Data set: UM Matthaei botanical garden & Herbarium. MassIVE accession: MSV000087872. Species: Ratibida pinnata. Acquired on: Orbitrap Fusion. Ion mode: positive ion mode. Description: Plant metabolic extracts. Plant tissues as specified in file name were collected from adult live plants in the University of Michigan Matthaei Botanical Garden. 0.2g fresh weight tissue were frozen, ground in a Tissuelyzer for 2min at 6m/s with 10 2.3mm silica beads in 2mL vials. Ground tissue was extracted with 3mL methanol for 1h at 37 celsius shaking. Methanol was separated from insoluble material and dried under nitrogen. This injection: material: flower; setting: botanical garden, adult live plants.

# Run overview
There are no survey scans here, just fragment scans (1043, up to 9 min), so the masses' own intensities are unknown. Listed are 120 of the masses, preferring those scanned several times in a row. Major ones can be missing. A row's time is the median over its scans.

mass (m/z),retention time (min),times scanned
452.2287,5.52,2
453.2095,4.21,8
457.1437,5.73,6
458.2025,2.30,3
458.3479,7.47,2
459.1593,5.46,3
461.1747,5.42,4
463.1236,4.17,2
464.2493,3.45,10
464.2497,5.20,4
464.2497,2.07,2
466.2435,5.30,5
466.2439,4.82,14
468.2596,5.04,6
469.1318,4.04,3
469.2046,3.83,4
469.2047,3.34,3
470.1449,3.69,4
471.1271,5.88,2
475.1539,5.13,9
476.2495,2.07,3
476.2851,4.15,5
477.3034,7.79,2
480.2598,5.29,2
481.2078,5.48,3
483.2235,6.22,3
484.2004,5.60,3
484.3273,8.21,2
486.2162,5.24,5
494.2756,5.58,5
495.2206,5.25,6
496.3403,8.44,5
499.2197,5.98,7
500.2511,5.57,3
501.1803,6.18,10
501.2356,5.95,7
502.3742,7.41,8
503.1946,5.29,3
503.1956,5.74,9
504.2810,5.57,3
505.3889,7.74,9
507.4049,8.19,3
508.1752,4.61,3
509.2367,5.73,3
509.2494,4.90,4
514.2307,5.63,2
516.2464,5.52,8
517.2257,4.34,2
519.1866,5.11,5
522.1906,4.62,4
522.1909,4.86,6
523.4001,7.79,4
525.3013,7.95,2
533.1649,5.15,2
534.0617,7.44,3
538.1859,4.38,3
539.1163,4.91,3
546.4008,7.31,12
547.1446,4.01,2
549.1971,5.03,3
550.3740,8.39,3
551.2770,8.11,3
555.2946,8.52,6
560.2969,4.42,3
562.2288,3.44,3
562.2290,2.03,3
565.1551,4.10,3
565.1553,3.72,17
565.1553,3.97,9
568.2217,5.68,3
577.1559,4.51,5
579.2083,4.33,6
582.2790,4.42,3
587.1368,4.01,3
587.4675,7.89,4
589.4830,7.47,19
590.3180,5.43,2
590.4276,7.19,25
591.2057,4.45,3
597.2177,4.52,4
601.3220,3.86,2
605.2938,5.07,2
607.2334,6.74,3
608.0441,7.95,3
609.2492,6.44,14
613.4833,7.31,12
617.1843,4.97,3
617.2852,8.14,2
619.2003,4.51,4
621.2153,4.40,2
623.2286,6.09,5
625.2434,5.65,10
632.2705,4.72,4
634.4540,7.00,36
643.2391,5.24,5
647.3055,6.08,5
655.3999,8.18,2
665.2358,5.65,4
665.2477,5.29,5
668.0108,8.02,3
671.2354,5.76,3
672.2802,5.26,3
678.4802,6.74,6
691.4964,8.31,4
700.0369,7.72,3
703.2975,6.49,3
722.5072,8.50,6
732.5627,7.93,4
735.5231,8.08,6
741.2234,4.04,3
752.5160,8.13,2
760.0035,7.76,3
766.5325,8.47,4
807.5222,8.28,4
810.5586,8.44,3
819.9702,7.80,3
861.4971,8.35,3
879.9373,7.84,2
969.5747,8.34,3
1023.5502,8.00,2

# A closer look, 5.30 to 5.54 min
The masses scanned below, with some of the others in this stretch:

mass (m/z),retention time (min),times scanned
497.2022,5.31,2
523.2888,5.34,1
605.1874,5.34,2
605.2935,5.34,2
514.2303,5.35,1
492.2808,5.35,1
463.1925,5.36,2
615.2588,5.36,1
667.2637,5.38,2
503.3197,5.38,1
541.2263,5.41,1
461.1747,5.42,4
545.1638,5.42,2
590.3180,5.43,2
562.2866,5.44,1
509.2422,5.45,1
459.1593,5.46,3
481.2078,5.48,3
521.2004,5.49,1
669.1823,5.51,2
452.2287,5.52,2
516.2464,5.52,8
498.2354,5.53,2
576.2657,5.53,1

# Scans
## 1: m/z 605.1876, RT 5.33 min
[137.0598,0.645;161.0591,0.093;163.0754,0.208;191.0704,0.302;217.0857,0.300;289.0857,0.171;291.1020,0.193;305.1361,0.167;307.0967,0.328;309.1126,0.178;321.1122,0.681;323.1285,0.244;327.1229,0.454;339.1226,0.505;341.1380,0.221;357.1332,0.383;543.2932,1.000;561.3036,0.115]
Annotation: Ion C29H33O14+, likely [M+H]+ of C29H32O14; structure open.
Fragment ions: 137.0598: C8H9O2+; 161.0591: C10H9O2+; 163.0754: C10H11O2+; 191.0704: C11H11O3+; 217.0857: C13H13O3+; 289.0857: C19H13O3+; 291.1020: C19H15O3+; 307.0967: C19H15O4+; 309.1126: C19H17O4+; 321.1122: C20H17O4+; 323.1285: C20H19O4+; 327.1229: C19H19O5+; 339.1226: C20H19O5+; 341.1380: C20H21O5+; 357.1332: C20H21O6+

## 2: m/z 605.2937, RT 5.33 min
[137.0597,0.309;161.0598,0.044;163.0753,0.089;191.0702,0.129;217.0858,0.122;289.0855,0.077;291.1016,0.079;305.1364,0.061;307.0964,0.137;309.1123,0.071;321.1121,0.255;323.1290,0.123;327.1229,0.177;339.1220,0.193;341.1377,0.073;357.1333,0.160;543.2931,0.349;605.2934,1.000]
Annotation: Tentative composition C32H45O11+. A better scan would help confirm this.
Fragment ions: 137.0597: C8H9O2+; 161.0598: C10H9O2+; 163.0753: C10H11O2+; 191.0702: C11H11O3+; 217.0858: C13H13O3+; 289.0855: C19H13O3+; 291.1016: C19H15O3+; 307.0964: C19H15O4+; 309.1123: C19H17O4+; 321.1121: C20H17O4+; 323.1290: C20H19O4+; 327.1229: C19H19O5+; 339.1220: C20H19O5+; 341.1377: C20H21O5+; 357.1333: C20H21O6+; 543.2931: C31H43O8+; 605.2934: precursor

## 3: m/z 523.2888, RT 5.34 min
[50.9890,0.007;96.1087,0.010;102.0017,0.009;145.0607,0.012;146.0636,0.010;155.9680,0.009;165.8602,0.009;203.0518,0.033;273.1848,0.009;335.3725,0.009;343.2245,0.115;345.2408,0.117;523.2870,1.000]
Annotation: Ion C26H44NaO9+, likely [M+Na]+ of C26H44O9; structure open.
Fragment ions: 203.0518: C6H12NaO6+; 273.1848: C18H25O2+; 343.2245: C20H32NaO3+; 345.2408: C20H34NaO3+; 523.2870: precursor

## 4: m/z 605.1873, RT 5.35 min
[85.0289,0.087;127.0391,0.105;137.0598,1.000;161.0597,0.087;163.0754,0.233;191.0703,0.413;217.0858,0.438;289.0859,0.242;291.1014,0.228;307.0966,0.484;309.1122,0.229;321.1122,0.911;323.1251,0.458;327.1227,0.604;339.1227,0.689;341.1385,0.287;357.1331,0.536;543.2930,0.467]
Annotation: Ion C29H33O14+, likely [M+H]+ of C29H32O14; structure open.
Fragment ions: 85.0289: C4H5O2+; 127.0391: C6H7O3+; 137.0598: C8H9O2+; 161.0597: C10H9O2+; 163.0754: C10H11O2+; 191.0703: C11H11O3+; 217.0858: C13H13O3+; 289.0859: C19H13O3+; 291.1014: C19H15O3+; 307.0966: C19H15O4+; 309.1122: C19H17O4+; 321.1122: C20H17O4+; 327.1227: C19H19O5+; 339.1227: C20H19O5+; 341.1385: C20H21O5+; 357.1331: C20H21O6+

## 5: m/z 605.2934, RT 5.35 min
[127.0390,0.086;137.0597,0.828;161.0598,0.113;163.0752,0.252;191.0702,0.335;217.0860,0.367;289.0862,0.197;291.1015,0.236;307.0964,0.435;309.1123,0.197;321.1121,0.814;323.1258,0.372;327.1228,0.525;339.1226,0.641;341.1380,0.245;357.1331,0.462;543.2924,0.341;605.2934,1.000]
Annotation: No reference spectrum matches. Formula: undetermined.

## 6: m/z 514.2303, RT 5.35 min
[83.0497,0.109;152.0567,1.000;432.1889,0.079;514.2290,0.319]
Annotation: Tentative composition C25H32N5O7+.
Fragment ions: 83.0497: C5H7O+; 152.0567: C5H6N5O+; 432.1889: C20H26N5O6+; 514.2290: precursor

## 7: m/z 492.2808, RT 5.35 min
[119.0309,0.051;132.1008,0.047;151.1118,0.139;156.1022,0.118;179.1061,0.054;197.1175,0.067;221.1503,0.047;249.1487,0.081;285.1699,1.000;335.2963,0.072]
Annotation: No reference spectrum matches. Formula: undetermined. By mass alone: 156.1022 C8H14NO2+, 151.1118 C10H15O+.

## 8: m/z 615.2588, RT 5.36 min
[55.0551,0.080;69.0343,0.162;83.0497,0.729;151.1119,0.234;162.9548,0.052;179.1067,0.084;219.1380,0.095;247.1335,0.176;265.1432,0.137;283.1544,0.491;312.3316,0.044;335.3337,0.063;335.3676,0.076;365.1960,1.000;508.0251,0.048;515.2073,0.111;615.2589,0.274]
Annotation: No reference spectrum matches. Candidate ion formulas, none certain: C36H39O9+ 0.62. Top candidate: [M+H]+ of C36H38O9. Assuming C36H39O9+: peaks explained: 515.2073 C31H31O7+, 365.1960 C20H29O6+, 283.1544 C15H23O5+, 265.1432 C15H21O4+, 247.1335 C15H19O3+, 219.1380 C14H19O2+, 179.1067 C11H15O2+, 151.1119 C10H15O+, 83.0497 C5H7O+, 69.0343 C4H5O+, 55.0551 C4H7+.

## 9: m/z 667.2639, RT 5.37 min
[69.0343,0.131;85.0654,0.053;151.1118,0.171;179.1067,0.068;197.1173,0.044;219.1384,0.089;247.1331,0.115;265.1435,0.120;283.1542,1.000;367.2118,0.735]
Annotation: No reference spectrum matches. Formula: undetermined. By mass alone: 85.0654 C5H9O+, 69.0343 C4H5O+.

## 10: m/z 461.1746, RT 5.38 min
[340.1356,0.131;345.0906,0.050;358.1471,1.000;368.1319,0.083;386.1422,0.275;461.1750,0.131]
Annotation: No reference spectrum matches. Candidate ion formulas, none certain: C23H29N2O6S+ 0.55. Top candidate: [M+H]+ of C23H28N2O6S. Assuming C23H29N2O6S+: fragment formulas: 386.1422 C21H24NO4S+, 368.1319 C21H22NO3S+, 358.1471 C20H24NO3S+, 345.0906 C17H17N2O4S+, 340.1356 C20H22NO2S+. Losses from the precursor: C2H5NO2 to 386.1422.

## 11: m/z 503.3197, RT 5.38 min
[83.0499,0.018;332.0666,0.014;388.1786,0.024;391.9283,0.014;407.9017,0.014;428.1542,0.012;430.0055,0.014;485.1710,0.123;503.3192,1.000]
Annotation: Tentative composition C26H47O9+. A better scan would help confirm this.

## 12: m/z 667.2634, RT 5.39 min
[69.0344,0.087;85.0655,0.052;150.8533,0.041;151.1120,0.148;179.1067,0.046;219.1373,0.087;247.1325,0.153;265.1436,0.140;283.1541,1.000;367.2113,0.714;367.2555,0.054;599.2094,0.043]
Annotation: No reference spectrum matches. Candidate ion formulas, none certain: C36H40N2NaO9+ 0.18. By mass alone: 151.1120 C10H15O+, 85.0655 C5H9O+, 69.0344 C4H5O+.

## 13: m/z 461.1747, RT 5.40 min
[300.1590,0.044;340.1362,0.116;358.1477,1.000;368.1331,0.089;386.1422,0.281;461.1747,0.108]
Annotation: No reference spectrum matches. Candidate ion formulas, none certain: C23H29N2O6S+ 0.20. Losses from the precursor: C2H5NO2 to 386.1422.

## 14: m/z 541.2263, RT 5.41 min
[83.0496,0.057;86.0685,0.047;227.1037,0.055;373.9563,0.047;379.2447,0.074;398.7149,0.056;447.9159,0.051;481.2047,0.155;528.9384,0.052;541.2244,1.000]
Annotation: Tentative composition C24H38NaO12+.
Fragment ions: 83.0496: C5H7O+; 227.1037: C13H16NaO2+; 379.2447: C20H36NaO5+; 481.2047: C22H34NaO10+; 541.2244: precursor

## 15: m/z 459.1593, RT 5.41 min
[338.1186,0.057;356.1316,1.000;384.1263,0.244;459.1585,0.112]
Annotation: Tentative composition C23H27N2O6S+.
Fragment ions: 356.1316: C20H22NO3S+; 384.1263: C21H22NO4S+; 459.1585: precursor

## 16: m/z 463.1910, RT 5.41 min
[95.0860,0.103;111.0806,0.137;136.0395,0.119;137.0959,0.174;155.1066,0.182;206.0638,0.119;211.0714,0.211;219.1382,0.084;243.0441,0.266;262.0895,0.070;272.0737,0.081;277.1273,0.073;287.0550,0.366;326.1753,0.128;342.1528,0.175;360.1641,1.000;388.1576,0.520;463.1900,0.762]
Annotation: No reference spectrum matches. Candidate ion formulas, none certain: C23H31N2O6S+ 0.20. By mass alone: 111.0806 C7H11O+, 95.0860 C7H11+.

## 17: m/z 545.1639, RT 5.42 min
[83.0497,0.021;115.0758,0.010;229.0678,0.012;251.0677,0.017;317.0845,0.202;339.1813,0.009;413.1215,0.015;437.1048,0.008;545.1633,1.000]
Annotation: Ion C25H30NaO12+, likely [M+Na]+ of C25H30O12; structure open.
Fragment ions: 83.0497: C5H7O+; 115.0758: C6H11O2+; 229.0678: C8H14NaO6+; 251.0677: C14H12NaO3+; 317.0845: C11H18NaO9+; 339.1813: C18H27O6+; 413.1215: C20H22NaO8+; 437.1048: C18H22NaO11+; 545.1633: precursor

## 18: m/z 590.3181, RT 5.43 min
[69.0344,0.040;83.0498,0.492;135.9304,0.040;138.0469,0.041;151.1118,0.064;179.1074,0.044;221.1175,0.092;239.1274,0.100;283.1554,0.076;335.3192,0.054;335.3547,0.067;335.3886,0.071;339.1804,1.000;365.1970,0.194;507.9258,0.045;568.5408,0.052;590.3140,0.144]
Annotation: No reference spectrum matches. Candidate ion formulas, none certain: C28H48NO12+ 0.48. By mass alone: 83.0498 C5H7O+.

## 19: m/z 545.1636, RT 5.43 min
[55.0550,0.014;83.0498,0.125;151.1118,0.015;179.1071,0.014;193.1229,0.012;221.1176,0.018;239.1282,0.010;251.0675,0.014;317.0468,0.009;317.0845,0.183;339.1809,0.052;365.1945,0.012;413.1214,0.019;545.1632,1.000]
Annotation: Tentative composition C25H30NaO12+.
Fragment ions: 55.0550: C4H7+; 83.0498: C5H7O+; 151.1118: C10H15O+; 179.1071: C11H15O2+; 193.1229: C12H17O2+; 221.1176: C13H17O3+; 239.1282: C13H19O4+; 251.0675: C14H12NaO3+; 317.0468: C10H14NaO10+; 317.0845: C11H18NaO9+; 339.1809: C18H27O6+; 413.1214: C20H22NaO8+; 545.1632: precursor

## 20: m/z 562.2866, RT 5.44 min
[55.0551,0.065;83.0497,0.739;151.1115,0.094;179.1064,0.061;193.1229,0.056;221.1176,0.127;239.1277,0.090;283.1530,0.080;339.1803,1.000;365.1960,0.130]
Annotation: Ion C26H44NO12+, likely [M+NH4]+ of C26H40O12; structure open. Likely class: Prenol lipids. A better scan would help confirm this.
Fragment ions: 55.0551: C4H7+; 83.0497: C5H7O+; 151.1115: C10H15O+; 179.1064: C11H15O2+; 193.1229: C12H17O2+; 221.1176: C13H17O3+; 239.1277: C13H19O4+; 283.1530: C15H23O5+; 339.1803: C18H27O6+; 365.1960: C20H29O6+

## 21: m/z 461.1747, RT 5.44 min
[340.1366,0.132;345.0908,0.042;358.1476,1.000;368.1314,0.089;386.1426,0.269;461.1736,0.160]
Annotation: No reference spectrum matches. Candidate ion formulas, none certain: C23H29N2O6S+ 0.37. Losses from the precursor: C2H5NO2 to 386.1426.

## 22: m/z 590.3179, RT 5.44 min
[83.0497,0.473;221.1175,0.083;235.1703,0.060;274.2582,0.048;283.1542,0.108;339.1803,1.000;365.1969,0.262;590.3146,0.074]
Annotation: Tentative composition C26H49NNaO12+. Another ion of the same compound would help confirm this.

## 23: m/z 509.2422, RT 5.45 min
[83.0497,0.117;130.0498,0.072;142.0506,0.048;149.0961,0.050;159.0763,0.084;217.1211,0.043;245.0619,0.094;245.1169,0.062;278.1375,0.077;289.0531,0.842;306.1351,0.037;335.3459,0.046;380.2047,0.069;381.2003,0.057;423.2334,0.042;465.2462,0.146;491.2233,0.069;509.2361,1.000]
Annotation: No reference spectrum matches. Formula: undetermined. By mass alone: 159.0763 C6H11N2O3+, 142.0506 C6H8NO3+, 130.0498 C5H8NO3+, 83.0497 C5H7O+.

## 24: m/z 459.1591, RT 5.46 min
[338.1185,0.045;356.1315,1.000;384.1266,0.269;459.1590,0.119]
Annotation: Tentative composition C23H27N2O6S+.
Fragment ions: 356.1315: C20H22NO3S+; 384.1266: C21H22NO4S+; 459.1590: precursor

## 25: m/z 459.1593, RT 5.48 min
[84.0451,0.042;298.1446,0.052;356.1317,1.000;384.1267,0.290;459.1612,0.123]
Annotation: Tentative composition C23H27N2O6S+.
Fragment ions: 84.0451: C4H6NO+; 298.1446: C18H20NO3+; 356.1317: C20H22NO3S+; 384.1267: C21H22NO4S+; 459.1612: precursor

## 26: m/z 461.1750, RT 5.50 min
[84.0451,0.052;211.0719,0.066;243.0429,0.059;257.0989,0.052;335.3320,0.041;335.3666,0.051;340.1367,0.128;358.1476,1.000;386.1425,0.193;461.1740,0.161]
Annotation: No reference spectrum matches. Formula: undetermined. Losses from the precursor: C2H5NO2 to 386.1425. By mass alone: 84.0451 C4H6NO+.

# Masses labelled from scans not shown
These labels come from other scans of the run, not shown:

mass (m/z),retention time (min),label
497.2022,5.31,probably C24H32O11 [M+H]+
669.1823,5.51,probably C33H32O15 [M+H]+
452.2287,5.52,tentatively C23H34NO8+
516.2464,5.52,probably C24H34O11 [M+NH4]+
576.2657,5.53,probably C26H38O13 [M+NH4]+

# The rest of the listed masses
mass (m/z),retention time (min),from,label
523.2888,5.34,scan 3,probably C26H44O9 [M+Na]+
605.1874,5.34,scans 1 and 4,probably C29H32O14 [M+H]+
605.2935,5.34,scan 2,tentatively C32H45O11+
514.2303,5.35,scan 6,tentatively C25H32N5O7+
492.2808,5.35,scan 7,no label
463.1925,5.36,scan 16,no label
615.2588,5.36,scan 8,no label
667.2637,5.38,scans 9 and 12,no label
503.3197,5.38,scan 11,tentatively C26H47O9+
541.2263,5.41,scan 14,tentatively C24H38NaO12+
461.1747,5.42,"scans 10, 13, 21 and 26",no label
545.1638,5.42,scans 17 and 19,probably C25H30O12 [M+Na]+
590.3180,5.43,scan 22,tentatively C26H49NNaO12+
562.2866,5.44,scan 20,probably C26H40O12 [M+NH4]+
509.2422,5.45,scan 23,no label
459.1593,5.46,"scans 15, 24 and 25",tentatively C23H27N2O6S+
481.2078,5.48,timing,probably [M+H-H2O]+ of the molecule that gives 516.2464 (C24H34O11)
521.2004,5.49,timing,probably [M+Na]+ of the molecule that gives 516.2464 (C24H34O11)
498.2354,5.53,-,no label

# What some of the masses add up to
- At 5.52 min, 3 masses probably come from one molecule, C24H34O11: 516.2464 [M+NH4]+, 521.2004 [M+Na]+ and 481.2078 [M+H-H2O]+.